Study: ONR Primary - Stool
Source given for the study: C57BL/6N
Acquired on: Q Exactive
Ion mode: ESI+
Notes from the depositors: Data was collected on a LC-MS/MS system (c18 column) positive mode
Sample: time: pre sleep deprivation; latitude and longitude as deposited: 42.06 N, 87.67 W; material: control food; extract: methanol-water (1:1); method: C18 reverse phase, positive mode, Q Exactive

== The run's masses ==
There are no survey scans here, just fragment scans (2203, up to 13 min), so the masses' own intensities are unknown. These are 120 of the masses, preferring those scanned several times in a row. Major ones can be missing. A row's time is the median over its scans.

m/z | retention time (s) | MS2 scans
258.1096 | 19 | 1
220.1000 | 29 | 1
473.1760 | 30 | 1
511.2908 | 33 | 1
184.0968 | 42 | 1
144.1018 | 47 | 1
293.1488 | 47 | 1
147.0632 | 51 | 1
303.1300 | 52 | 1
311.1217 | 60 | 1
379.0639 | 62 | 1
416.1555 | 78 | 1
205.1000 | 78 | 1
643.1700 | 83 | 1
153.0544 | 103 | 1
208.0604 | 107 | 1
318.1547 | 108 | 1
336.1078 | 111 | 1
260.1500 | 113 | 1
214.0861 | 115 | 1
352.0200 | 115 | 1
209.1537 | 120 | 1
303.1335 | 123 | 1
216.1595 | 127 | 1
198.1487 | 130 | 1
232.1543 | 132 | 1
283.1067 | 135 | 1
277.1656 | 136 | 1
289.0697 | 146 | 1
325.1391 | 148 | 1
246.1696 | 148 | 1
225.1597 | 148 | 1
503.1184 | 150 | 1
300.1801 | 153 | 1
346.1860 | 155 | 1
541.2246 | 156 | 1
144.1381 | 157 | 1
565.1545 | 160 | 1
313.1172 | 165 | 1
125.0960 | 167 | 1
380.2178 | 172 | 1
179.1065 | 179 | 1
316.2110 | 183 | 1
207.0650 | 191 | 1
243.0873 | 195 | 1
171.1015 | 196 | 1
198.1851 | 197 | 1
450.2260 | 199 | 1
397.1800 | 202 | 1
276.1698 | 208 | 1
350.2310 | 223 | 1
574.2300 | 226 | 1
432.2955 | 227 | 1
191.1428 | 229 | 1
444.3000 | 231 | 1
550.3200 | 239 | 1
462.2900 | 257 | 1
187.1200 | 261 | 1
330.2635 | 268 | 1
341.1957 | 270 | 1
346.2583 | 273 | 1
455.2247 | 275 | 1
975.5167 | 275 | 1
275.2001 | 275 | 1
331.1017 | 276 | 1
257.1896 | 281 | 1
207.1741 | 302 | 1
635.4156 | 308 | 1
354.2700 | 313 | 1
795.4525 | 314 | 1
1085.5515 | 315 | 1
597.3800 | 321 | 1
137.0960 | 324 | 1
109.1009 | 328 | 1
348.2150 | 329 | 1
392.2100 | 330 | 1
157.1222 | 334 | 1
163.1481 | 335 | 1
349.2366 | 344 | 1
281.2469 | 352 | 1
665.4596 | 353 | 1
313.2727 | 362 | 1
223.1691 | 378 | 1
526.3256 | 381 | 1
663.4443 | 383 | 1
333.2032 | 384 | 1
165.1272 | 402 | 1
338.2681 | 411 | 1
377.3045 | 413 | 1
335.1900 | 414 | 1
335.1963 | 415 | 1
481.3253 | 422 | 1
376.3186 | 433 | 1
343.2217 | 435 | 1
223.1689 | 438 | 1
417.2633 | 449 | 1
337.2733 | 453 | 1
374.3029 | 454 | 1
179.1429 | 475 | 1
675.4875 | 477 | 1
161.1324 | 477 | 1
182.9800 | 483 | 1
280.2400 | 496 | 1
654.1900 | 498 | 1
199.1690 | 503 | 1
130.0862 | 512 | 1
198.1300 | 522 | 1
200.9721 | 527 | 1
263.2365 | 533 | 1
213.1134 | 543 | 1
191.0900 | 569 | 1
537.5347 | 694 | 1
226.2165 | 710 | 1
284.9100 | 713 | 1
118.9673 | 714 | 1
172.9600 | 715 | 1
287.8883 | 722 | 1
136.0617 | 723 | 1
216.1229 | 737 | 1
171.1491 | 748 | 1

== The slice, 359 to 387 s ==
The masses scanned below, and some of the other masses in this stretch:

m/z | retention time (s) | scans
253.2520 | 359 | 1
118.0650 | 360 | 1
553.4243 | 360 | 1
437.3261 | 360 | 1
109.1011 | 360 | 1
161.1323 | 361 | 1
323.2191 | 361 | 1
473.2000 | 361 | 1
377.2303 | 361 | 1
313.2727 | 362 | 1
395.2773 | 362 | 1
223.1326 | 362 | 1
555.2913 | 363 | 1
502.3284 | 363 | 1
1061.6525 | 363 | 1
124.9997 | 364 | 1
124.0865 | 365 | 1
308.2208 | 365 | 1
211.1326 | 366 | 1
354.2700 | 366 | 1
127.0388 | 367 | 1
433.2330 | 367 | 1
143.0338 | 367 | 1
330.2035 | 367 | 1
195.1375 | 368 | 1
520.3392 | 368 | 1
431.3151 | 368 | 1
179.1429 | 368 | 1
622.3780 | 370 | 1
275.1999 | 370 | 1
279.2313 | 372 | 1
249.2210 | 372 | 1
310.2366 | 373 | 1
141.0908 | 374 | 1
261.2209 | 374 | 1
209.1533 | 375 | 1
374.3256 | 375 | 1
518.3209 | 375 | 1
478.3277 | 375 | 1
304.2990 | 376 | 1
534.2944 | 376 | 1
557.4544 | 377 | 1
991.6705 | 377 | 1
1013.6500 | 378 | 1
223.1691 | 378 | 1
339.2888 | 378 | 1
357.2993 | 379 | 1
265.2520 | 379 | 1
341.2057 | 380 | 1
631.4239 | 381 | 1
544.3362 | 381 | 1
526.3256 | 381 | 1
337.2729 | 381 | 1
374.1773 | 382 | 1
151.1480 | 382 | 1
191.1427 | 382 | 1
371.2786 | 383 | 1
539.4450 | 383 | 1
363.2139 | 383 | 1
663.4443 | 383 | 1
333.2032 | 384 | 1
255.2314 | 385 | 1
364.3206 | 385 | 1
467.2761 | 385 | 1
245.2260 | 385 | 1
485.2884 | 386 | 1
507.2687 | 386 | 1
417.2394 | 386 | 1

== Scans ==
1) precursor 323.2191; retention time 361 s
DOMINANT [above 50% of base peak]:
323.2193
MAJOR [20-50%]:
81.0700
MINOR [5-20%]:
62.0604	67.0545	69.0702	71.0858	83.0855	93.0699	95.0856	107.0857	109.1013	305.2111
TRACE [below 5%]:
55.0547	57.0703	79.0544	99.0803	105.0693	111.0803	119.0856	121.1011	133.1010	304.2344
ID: Ion formula probably C17H32NaO4+. This ion alone may not settle the call. Estimated probability 0.72.
Peak formulas, by exact mass:
- 55.0547: C4H7+
- 57.0703: C4H9+
- 67.0545: C5H7+
- 69.0702: C5H9+
- 71.0858: C5H11+
- 79.0544: C6H7+
- 81.0700: C6H9+
- 83.0855: C6H11+
- 93.0699: C7H9+
- 95.0856: C7H11+
- 99.0803: C6H11O+
- 105.0693: C8H9+
- 107.0857: C8H11+
- 109.1013: C8H13+
- 111.0803: C7H11O+
- 119.0856: C9H11+
- 121.1011: C9H13+
- 133.1010: C10H13+
- 323.2193: precursor

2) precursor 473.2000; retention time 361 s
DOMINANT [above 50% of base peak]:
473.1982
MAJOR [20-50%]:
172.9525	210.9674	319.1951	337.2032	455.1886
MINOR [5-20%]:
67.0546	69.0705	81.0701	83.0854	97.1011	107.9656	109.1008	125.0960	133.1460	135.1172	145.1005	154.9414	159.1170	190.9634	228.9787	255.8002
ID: Precursor loses H2O to 455.1886. Fragments with one fitting formula: 159.1170 C12H15+, 145.1005 C11H13+, 135.1172 C10H15+, 125.0960 C8H13O+, 109.1008 C8H13+, 97.1011 C7H13+, 83.0854 C6H11+, 81.0701 C6H9+, 67.0546 C5H7+. No confident formula. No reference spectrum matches.

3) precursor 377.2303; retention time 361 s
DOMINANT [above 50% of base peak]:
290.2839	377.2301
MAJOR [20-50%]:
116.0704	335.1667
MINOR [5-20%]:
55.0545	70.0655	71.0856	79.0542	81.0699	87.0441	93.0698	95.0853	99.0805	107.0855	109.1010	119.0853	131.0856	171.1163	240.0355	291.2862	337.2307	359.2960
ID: Fragments with one fitting formula: 171.1163 C13H15+, 131.0856 C10H11+, 119.0853 C9H11+, 116.0704 C5H10NO2+, 109.1010 C8H13+, 107.0855 C8H11+, 99.0805 C6H11O+, 95.0853 C7H11+, 93.0698 C7H9+, 87.0441 C4H7O2+, 81.0699 C6H9+, 79.0542 C6H7+, 71.0856 C5H11+, 70.0655 C4H8N+, 55.0545 C4H7+. No confident formula. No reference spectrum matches.

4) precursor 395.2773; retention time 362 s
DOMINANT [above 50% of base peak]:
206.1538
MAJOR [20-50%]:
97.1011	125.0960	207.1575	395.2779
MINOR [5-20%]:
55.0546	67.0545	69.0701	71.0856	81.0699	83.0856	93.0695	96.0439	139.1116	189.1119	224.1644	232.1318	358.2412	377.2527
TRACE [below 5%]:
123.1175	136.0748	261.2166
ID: Fragments with one fitting formula: 139.1116 C9H15O+, 125.0960 C8H13O+, 97.1011 C7H13+, 93.0695 C7H9+, 83.0856 C6H11+, 81.0699 C6H9+, 71.0856 C5H11+, 69.0701 C5H9+, 67.0545 C5H7+, 55.0546 C4H7+. No confident formula. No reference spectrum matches.

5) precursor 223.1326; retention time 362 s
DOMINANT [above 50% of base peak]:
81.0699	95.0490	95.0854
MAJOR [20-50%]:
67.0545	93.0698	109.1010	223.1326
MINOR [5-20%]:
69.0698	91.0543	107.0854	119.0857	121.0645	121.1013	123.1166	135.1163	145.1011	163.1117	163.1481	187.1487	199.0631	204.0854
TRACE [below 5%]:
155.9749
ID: C13H19O3+; most likely C13H18O3 as [M+H]+. No structure assigned. Estimated probability 0.72.
Peak formulas, by exact mass:
- 67.0545: C5H7+
- 69.0698: C5H9+
- 81.0699: C6H9+
- 91.0543: C7H7+
- 93.0698: C7H9+
- 95.0490: C6H7O+
- 95.0854: C7H11+
- 107.0854: C8H11+
- 109.1010: C8H13+
- 119.0857: C9H11+
- 121.0645: C8H9O+
- 121.1013: C9H13+
- 123.1166: C9H15+
- 135.1163: C10H15+ (loss of C3H4O3)
- 145.1011: C11H13+ (loss of C2H6O3)
- 163.1117: C11H15O+ (loss of C2H4O2)
- 223.1326: precursor

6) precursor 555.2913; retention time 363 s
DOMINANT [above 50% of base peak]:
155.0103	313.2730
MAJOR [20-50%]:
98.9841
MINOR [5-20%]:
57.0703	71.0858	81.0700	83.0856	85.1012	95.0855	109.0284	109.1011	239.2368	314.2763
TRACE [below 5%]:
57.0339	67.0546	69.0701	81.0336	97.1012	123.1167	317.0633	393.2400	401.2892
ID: Likely the lipid LPI 16:0 (C25H49O12P, [M+H-H2O]+). Estimated probability 0.83.
Peak formulas, by exact mass:
- 57.0703: C4H9+
- 67.0546: C5H7+
- 69.0701: C5H9+
- 71.0858: C5H11+
- 81.0336: C5H5O+
- 81.0700: C6H9+
- 83.0856: C6H11+
- 85.1012: C6H13+
- 95.0855: C7H11+
- 97.1012: C7H13+
- 98.9841: H4O4P+
- 109.0284: C6H5O2+
- 109.1011: C8H13+
- 123.1167: C9H15+
- 155.0103: C3H8O5P+
- 239.2368: C16H31O+
- 313.2730: C19H37O3+
- 317.0633: C9H18O10P+

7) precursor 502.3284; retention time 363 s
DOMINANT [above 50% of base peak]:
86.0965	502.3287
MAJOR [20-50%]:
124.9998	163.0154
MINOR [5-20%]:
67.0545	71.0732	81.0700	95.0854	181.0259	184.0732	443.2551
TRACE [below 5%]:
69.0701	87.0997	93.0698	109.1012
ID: C26H49NO6P+; most likely C26H48NO6P as [M+H]+. No structure assigned. Estimated probability 0.73. Class: Glycerophospholipids.
Peak formulas, by exact mass:
- 67.0545: C5H7+
- 81.0700: C6H9+
- 86.0965: C5H12N+
- 95.0854: C7H11+
- 124.9998: C2H6O4P+
- 163.0154: C5H8O4P+
- 181.0259: C5H10O5P+
- 184.0732: C5H15NO4P+
- 443.2551: C23H40O6P+ (loss of C3H9N)
- 502.3287: precursor

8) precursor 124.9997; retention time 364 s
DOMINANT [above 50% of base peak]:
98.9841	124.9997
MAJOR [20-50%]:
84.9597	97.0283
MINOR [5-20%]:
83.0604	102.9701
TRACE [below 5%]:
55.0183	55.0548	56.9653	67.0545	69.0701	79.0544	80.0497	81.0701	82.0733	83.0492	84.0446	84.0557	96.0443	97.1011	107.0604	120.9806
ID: Likely inorganic or metal-containing ion. This scan alone may not settle the call. Estimated probability 0.78.

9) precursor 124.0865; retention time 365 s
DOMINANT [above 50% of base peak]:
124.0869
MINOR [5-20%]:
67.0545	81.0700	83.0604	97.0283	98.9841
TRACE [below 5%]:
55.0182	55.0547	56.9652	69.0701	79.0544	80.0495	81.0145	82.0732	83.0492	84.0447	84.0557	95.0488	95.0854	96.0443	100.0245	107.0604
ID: Composition C6H10N3+; not identified further.

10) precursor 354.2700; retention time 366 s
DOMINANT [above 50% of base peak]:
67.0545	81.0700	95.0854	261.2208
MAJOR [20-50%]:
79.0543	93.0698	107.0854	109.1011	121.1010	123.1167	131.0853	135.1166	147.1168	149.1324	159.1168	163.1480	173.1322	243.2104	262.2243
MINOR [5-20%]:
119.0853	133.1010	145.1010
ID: Fragments with one fitting formula: 149.1324 C11H17+, 147.1168 C11H15+, 145.1010 C11H13+, 135.1166 C10H15+, 133.1010 C10H13+, 131.0853 C10H11+, 123.1167 C9H15+, 121.1010 C9H13+, 119.0853 C9H11+, 109.1011 C8H13+, 107.0854 C8H11+, 95.0854 C7H11+, 93.0698 C7H9+, 81.0700 C6H9+, 79.0543 C6H7+, 67.0545 C5H7+. No confident formula. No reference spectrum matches.

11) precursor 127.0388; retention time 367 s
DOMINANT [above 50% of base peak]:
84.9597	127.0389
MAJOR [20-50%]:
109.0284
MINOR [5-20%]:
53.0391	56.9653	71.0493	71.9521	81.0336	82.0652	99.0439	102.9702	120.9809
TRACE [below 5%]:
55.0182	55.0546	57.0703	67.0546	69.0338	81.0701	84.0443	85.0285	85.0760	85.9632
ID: Ion formula probably C6H7O3+. May be an in-source fragment.

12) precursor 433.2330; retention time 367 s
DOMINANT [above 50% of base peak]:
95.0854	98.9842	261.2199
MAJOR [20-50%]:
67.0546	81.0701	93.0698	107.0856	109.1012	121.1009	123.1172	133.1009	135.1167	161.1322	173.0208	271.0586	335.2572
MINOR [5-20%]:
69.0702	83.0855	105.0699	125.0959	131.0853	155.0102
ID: C21H38O7P+; most likely C21H37O7P as [M+H]+. No structure assigned. Estimated probability 0.90. Class: Glycerophospholipids.
Peak formulas, by exact mass:
- 67.0546: C5H7+
- 69.0702: C5H9+
- 81.0701: C6H9+
- 83.0855: C6H11+
- 93.0698: C7H9+
- 95.0854: C7H11+
- 98.9842: H4O4P+
- 105.0699: C8H9+
- 107.0856: C8H11+
- 109.1012: C8H13+
- 121.1009: C9H13+
- 123.1172: C9H15+
- 125.0959: C8H13O+
- 131.0853: C10H11+
- 133.1009: C10H13+
- 135.1167: C10H15+
- 155.0102: C3H8O5P+
- 161.1322: C12H17+
- 173.0208: C3H10O6P+
- 335.2572: C21H35O3+ (loss of H3PO4)

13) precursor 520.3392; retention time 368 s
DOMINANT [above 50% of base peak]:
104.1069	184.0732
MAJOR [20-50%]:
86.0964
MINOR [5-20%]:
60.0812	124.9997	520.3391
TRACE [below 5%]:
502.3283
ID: Lipid: LPC 18:2 (C26H50NO7P, [M+H]+).
Peak formulas, by exact mass:
- 60.0812: C3H10N+
- 86.0964: C5H12N+
- 104.1069: C5H14NO+
- 124.9997: C2H6O4P+
- 184.0732: C5H15NO4P+
- 520.3391: precursor

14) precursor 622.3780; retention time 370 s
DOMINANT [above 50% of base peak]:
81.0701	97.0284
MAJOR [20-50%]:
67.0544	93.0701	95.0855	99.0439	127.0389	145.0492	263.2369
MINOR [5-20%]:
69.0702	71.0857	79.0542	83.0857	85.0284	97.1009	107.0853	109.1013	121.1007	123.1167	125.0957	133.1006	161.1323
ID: C30H56NO12+; most likely C30H52O12 as [M+NH4]+. No structure assigned. Estimated probability 0.95.
Possible structures for C30H52O12 [M+NH4]+ (probability):
- CCCCCC=CCC=CCCCCCCCC(=O)OCC1(OC2OC(CO)C(O)C(O)C2O)OC(CO)C(O)C1O, p=0.06
- CCCCCC=CCC=CCCCCCCCC(=O)OCC1OC(OC2(CO)OC(CO)C(O)C2O)C(O)C(O)C1O, p=0.06
- CCCCCC=CCC=CCCCCCCCC(=O)OCC1OC(CO)(OC2OC(CO)C(O)C(O)C2O)C(O)C1O, p=0.03
- CCCCCC=CCC=CCCCCCCCC(=O)OCC1OC(OC2OC(CO)C(O)C(O)C2O)C(O)C(O)C1O, p=0.03
- not listed, p=0.82
Peak formulas, by exact mass:
- 67.0544: C5H7+
- 69.0702: C5H9+
- 71.0857: C5H11+
- 79.0542: C6H7+
- 81.0701: C6H9+
- 83.0857: C6H11+
- 85.0284: C4H5O2+
- 93.0701: C7H9+
- 95.0855: C7H11+
- 97.0284: C5H5O2+
- 97.1009: C7H13+
- 99.0439: C5H7O2+
- 107.0853: C8H11+
- 109.1013: C8H13+
- 121.1007: C9H13+
- 123.1167: C9H15+
- 125.0957: C8H13O+
- 127.0389: C6H7O3+
- 133.1006: C10H13+
- 145.0492: C6H9O4+
- 161.1323: C12H17+
- 263.2369: C18H31O+

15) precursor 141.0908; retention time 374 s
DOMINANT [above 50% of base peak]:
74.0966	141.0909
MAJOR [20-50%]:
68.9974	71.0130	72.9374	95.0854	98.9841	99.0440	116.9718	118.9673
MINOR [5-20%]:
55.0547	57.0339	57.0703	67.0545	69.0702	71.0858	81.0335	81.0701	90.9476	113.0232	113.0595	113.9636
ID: C8H13O2+; most likely C8H12O2 as [M+H]+. No structure assigned.

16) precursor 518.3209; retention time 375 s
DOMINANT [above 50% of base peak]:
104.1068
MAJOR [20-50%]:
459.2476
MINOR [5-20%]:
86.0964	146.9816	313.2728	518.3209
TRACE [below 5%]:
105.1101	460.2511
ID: LPC 16:0, C24H50NO7P, [M+Na]+ (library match).
Peak formulas, by exact mass:
- 86.0964: C5H12N+
- 104.1068: C5H14NO+
- 146.9816: C2H5NaO4P+
- 313.2728: C19H37O3+
- 459.2476: C21H41NaO7P+ (loss of C3H9N)
- 518.3209: precursor

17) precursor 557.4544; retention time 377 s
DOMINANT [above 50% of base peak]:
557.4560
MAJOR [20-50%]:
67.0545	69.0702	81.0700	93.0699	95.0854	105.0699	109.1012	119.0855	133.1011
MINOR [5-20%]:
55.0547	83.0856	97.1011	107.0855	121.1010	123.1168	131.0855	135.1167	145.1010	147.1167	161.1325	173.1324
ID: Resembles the [M+H]+ spectrum of DG 36:6 (m/z 613.4827); the precursor differs by -C3H4O. (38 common, 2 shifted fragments) Formula C36H60O4, [M+H]+.
Peak formulas, by exact mass:
- 55.0547: C4H7+
- 67.0545: C5H7+
- 69.0702: C5H9+
- 81.0700: C6H9+
- 83.0856: C6H11+
- 93.0699: C7H9+
- 95.0854: C7H11+
- 97.1011: C7H13+
- 105.0699: C8H9+
- 107.0855: C8H11+
- 109.1012: C8H13+
- 119.0855: C9H11+
- 121.1010: C9H13+
- 123.1168: C9H15+
- 131.0855: C10H11+
- 133.1011: C10H13+
- 135.1167: C10H15+
- 145.1010: C11H13+
- 147.1167: C11H15+
- 161.1325: C12H17+
- 173.1324: C13H17+
- 557.4560: precursor

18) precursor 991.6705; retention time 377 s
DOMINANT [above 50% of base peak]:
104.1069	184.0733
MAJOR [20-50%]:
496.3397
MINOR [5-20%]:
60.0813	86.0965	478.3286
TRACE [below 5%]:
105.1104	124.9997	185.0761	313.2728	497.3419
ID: Comes out with scan 16, and together they fit one molecule, C24H50NO7P, as [M+Na]+ there and [2M+H]+ here. That would make the ion C48H101N2O14P2+.
Peak formulas, by exact mass:
- 60.0813: C3H10N+
- 86.0965: C5H12N+
- 104.1069: C5H14NO+
- 124.9997: C2H6O4P+
- 184.0733: C5H15NO4P+
- 478.3286: C24H49NO6P+
- 496.3397: C24H51NO7P+

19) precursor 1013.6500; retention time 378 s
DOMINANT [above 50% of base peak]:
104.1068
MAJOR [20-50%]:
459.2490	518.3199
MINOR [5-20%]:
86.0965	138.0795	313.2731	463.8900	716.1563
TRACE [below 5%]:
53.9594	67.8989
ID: Appears at about the same time as scan 16, and together they fit one molecule, C24H50NO7P, as [M+Na]+ there and [2M+Na]+ here. That would make the ion C48H100N2NaO14P2+.
Peak formulas, by exact mass:
- 86.0965: C5H12N+
- 104.1068: C5H14NO+

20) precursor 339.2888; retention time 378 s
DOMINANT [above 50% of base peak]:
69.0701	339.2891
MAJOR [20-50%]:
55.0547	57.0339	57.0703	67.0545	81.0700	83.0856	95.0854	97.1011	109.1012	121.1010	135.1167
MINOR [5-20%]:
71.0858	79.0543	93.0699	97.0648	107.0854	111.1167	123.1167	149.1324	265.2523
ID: Composition C21H39O3+; not identified further. Estimated probability 1.00. Class: Glycerolipids.
Peak formulas, by exact mass:
- 55.0547: C4H7+
- 57.0339: C3H5O+
- 57.0703: C4H9+
- 67.0545: C5H7+
- 69.0701: C5H9+
- 71.0858: C5H11+
- 79.0543: C6H7+
- 81.0700: C6H9+
- 83.0856: C6H11+
- 93.0699: C7H9+
- 95.0854: C7H11+
- 97.0648: C6H9O+
- 97.1011: C7H13+
- 107.0854: C8H11+
- 109.1012: C8H13+
- 111.1167: C8H15+
- 121.1010: C9H13+
- 123.1167: C9H15+
- 135.1167: C10H15+
- 149.1324: C11H17+
- 265.2523: C18H33O+ (loss of C3H6O2)
- 339.2891: precursor

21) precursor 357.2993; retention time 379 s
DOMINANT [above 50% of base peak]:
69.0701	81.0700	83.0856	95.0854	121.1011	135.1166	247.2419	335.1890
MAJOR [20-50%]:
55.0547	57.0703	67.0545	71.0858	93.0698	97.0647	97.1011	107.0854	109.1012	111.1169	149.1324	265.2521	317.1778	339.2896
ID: Composition C21H41O4+; not identified further. Estimated probability 1.00. Class: Glycerolipids.
Peak formulas, by exact mass:
- 55.0547: C4H7+
- 57.0703: C4H9+
- 67.0545: C5H7+
- 69.0701: C5H9+
- 71.0858: C5H11+
- 81.0700: C6H9+
- 83.0856: C6H11+
- 93.0698: C7H9+
- 95.0854: C7H11+
- 97.0647: C6H9O+
- 97.1011: C7H13+
- 107.0854: C8H11+
- 109.1012: C8H13+
- 111.1169: C8H15+
- 121.1011: C9H13+
- 135.1166: C10H15+
- 149.1324: C11H17+
- 247.2419: C18H31+
- 265.2521: C18H33O+ (loss of C3H8O3)
- 339.2896: C21H39O3+ (loss of H2O)

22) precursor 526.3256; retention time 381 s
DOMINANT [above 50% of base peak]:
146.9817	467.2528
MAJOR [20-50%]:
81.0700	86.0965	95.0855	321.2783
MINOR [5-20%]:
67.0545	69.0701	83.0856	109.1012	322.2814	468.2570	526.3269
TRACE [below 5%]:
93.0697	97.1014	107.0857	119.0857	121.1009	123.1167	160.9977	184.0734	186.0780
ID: C26H50NNaO6P+; most likely C26H50NO6P as [M+Na]+. No structure assigned. Estimated probability 0.92.
Possible structures for C26H50NO6P [M+Na]+ (probability):
- CCCCCC=CCC=CCCCCCCCC(=O)OCCCOP(=O)([O-])OCC[N+](C)(C)C (in silico), p=0.13
- CCCCCC=CCC=CCCCCCCCC1OCC(COP(=O)([O-])OCC[N+](C)(C)C)O1, p=0.11
- not listed, p=0.76
Peak formulas, by exact mass:
- 67.0545: C5H7+
- 69.0701: C5H9+
- 81.0700: C6H9+
- 83.0856: C6H11+
- 86.0965: C5H12N+
- 93.0697: C7H9+
- 95.0855: C7H11+
- 109.1012: C8H13+
- 121.1009: C9H13+
- 123.1167: C9H15+
- 146.9817: C2H5NaO4P+
- 321.2783: C21H37O2+
- 467.2528: C23H41NaO6P+ (loss of C3H9N)
- 526.3269: precursor

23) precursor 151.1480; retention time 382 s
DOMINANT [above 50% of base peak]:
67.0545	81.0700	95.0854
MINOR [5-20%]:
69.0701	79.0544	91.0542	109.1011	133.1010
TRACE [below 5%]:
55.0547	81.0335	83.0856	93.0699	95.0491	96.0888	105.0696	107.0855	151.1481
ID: Composition C11H19+; not identified further. Estimated probability 1.00.
Peak formulas, by exact mass:
- 55.0547: C4H7+ (loss of C7H12)
- 67.0545: C5H7+ (loss of C6H12)
- 69.0701: C5H9+ (loss of C6H10)
- 79.0544: C6H7+ (loss of C5H12)
- 81.0700: C6H9+ (loss of C5H10)
- 93.0699: C7H9+ (loss of C4H10)
- 95.0854: C7H11+ (loss of C4H8)
- 107.0855: C8H11+ (loss of C3H8)
- 109.1011: C8H13+ (loss of C3H6)
- 151.1481: precursor

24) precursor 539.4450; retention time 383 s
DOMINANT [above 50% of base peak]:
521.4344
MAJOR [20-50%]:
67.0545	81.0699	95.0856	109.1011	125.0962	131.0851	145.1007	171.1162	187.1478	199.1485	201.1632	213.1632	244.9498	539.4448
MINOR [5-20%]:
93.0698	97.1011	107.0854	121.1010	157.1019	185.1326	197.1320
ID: Ion formula probably C36H59O3+. Estimated probability 0.78.
Peak formulas, by exact mass:
- 67.0545: C5H7+
- 81.0699: C6H9+
- 93.0698: C7H9+
- 95.0856: C7H11+
- 97.1011: C7H13+
- 107.0854: C8H11+
- 109.1011: C8H13+
- 121.1010: C9H13+
- 125.0962: C8H13O+
- 131.0851: C10H11+
- 145.1007: C11H13+
- 157.1019: C12H13+
- 171.1162: C13H15+
- 185.1326: C14H17+
- 187.1478: C14H19+
- 197.1320: C15H17+
- 199.1485: C15H19+
- 201.1632: C15H21+
- 213.1632: C16H21+
- 521.4344: C36H57O2+ (loss of H2O)
- 539.4448: precursor

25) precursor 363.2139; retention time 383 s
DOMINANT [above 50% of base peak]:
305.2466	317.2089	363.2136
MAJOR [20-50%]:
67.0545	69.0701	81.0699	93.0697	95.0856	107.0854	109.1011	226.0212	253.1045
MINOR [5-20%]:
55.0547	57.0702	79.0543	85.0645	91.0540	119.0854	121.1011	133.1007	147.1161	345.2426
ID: Composition C19H32NaO5+; not identified further. This ion alone may not settle the call. Estimated probability 0.90.
Peak formulas, by exact mass:
- 55.0547: C4H7+
- 57.0702: C4H9+
- 67.0545: C5H7+
- 69.0701: C5H9+
- 79.0543: C6H7+
- 81.0699: C6H9+
- 85.0645: C5H9O+
- 91.0540: C7H7+
- 93.0697: C7H9+
- 95.0856: C7H11+
- 107.0854: C8H11+
- 109.1011: C8H13+
- 119.0854: C9H11+
- 121.1011: C9H13+
- 133.1007: C10H13+
- 147.1161: C11H15+
- 253.1045: C11H18NaO5+
- 317.2089: C18H30NaO3+ (loss of CH2O2)
- 363.2136: precursor

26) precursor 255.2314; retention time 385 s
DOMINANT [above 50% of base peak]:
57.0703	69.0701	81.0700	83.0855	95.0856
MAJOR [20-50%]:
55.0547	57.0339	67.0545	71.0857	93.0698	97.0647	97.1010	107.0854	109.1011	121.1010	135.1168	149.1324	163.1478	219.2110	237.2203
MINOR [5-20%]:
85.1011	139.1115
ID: Composition C16H31O2+; not identified further. Estimated probability 1.00. Class: Fatty Acyls.
Peak formulas, by exact mass:
- 55.0547: C4H7+
- 57.0339: C3H5O+
- 57.0703: C4H9+
- 67.0545: C5H7+
- 69.0701: C5H9+
- 71.0857: C5H11+
- 81.0700: C6H9+
- 83.0855: C6H11+
- 85.1011: C6H13+
- 93.0698: C7H9+
- 95.0856: C7H11+
- 97.0647: C6H9O+
- 97.1010: C7H13+
- 107.0854: C8H11+
- 109.1011: C8H13+
- 121.1010: C9H13+
- 135.1168: C10H15+
- 139.1115: C9H15O+
- 219.2110: C16H27+ (loss of 2 H2O)
- 237.2203: C16H29O+ (loss of H2O)

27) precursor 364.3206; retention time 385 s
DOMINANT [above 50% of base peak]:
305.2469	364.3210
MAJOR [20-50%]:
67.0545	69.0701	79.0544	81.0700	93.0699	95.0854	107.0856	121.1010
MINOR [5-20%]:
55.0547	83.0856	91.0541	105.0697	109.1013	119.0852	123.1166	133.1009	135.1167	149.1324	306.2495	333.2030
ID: C23H42NO2+; most likely C23H42NO2 as [M]+. No structure assigned. Estimated probability 0.85. Class: Organonitrogen compounds.
Peak formulas, by exact mass:
- 55.0547: C4H7+
- 67.0545: C5H7+
- 69.0701: C5H9+
- 79.0544: C6H7+
- 81.0700: C6H9+
- 83.0856: C6H11+
- 91.0541: C7H7+
- 93.0699: C7H9+
- 95.0854: C7H11+
- 105.0697: C8H9+
- 107.0856: C8H11+
- 109.1013: C8H13+
- 119.0852: C9H11+
- 121.1010: C9H13+
- 123.1166: C9H15+
- 133.1009: C10H13+
- 135.1167: C10H15+
- 149.1324: C11H17+
- 305.2469: C20H33O2+ (loss of C3H9N)
- 364.3210: precursor

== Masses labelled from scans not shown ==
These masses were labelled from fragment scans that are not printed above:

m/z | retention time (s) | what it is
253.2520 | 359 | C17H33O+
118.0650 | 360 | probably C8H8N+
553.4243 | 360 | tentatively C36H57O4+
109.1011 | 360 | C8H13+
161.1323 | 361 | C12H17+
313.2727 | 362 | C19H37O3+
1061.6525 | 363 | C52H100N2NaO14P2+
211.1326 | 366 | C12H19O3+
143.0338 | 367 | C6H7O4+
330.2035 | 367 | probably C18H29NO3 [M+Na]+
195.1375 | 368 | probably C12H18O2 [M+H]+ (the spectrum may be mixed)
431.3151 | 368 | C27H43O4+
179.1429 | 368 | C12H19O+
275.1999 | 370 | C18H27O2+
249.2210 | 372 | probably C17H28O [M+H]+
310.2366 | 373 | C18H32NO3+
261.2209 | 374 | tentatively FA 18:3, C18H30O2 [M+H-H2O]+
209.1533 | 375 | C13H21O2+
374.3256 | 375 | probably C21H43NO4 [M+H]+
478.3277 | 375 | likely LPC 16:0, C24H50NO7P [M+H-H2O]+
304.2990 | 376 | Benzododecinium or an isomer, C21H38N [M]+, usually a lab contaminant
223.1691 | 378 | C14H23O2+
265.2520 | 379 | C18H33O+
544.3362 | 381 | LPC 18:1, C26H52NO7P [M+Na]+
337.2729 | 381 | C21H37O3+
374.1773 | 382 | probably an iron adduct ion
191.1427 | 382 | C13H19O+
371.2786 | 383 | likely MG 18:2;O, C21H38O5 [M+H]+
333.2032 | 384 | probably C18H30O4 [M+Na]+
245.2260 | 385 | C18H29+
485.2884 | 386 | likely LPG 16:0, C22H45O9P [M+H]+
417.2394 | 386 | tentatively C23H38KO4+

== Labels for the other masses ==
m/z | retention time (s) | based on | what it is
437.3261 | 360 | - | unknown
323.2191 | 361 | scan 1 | tentatively C17H32NaO4+
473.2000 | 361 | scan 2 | unknown
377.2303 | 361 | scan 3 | unknown
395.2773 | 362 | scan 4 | unknown
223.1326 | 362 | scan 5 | probably C13H18O3 [M+H]+
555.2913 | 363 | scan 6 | likely LPI 16:0, C25H49O12P [M+H-H2O]+
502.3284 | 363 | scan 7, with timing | probably [M+H-H2O]+ of the molecule that gives 520.3392 (LPC 18:2)
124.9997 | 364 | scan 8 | probably an inorganic or metal-containing ion
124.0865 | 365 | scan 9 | probably C6H10N3+
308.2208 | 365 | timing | probably [M+H]+ of the molecule that gives 330.2035 (C18H29NO3)
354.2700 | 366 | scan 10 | unknown
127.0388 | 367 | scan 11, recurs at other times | tentatively C6H7O3+ (perhaps background, or a peak's tail)
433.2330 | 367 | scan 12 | probably C21H37O7P [M+H]+
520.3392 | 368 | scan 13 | LPC 18:2, C26H50NO7P [M+H]+
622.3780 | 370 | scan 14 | probably C30H52O12 [M+NH4]+
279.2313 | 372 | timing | probably [M+H]+ of the molecule that gives 261.2209 (tentatively FA 18:3)
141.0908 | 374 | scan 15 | probably C8H12O2 [M+H]+
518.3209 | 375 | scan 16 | putatively LPC 16:0, C24H50NO7P [M+Na]+
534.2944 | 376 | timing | probably [M+K]+ of the molecule that gives 518.3209 (putatively LPC 16:0)
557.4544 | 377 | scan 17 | probably C36H60O4 [M+H]+
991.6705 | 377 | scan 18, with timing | probably [2M+H]+ of the molecule that gives 518.3209 (putatively LPC 16:0)
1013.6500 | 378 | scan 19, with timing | probably [2M+Na]+ of the molecule that gives 518.3209 (putatively LPC 16:0)
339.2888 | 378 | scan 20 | C21H39O3+
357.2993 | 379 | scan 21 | C21H41O4+
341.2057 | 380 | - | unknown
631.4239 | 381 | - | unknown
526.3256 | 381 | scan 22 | probably C26H50NO6P [M+Na]+
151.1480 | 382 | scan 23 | C11H19+
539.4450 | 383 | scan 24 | tentatively C36H59O3+
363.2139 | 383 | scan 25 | probably C19H32NaO5+
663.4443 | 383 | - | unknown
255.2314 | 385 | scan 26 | C16H31O2+
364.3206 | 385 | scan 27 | probably C23H42NO2 [M]+
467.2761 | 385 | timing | probably [M+H-H2O]+ of the molecule that gives 485.2884 (likely LPG 16:0)
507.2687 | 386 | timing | probably [M+Na]+ of the molecule that gives 485.2884 (likely LPG 16:0)

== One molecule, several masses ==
- At 367 s, 2 masses probably come from one molecule, C18H29NO3: 330.2035 [M+Na]+ and 308.2208 [M+H]+.
- At 368 s, 2 masses probably come from one molecule, LPC 18:2 (C26H50NO7P): 520.3392 [M+H]+ and 502.3284 [M+H-H2O]+.
- At 374 s, 2 masses probably come from one molecule, tentatively FA 18:3 (C18H30O2): 261.2209 [M+H-H2O]+ and 279.2313 [M+H]+.
- At 375 s, 4 masses probably come from one molecule, putatively LPC 16:0 (C24H50NO7P): 518.3209 [M+Na]+, 534.2944 [M+K]+, 991.6705 [2M+H]+ and 1013.6500 [2M+Na]+.
- At 386 s, 3 masses probably come from one molecule, likely LPG 16:0 (C22H45O9P): 485.2884 [M+H]+, 507.2687 [M+Na]+ and 467.2761 [M+H-H2O]+.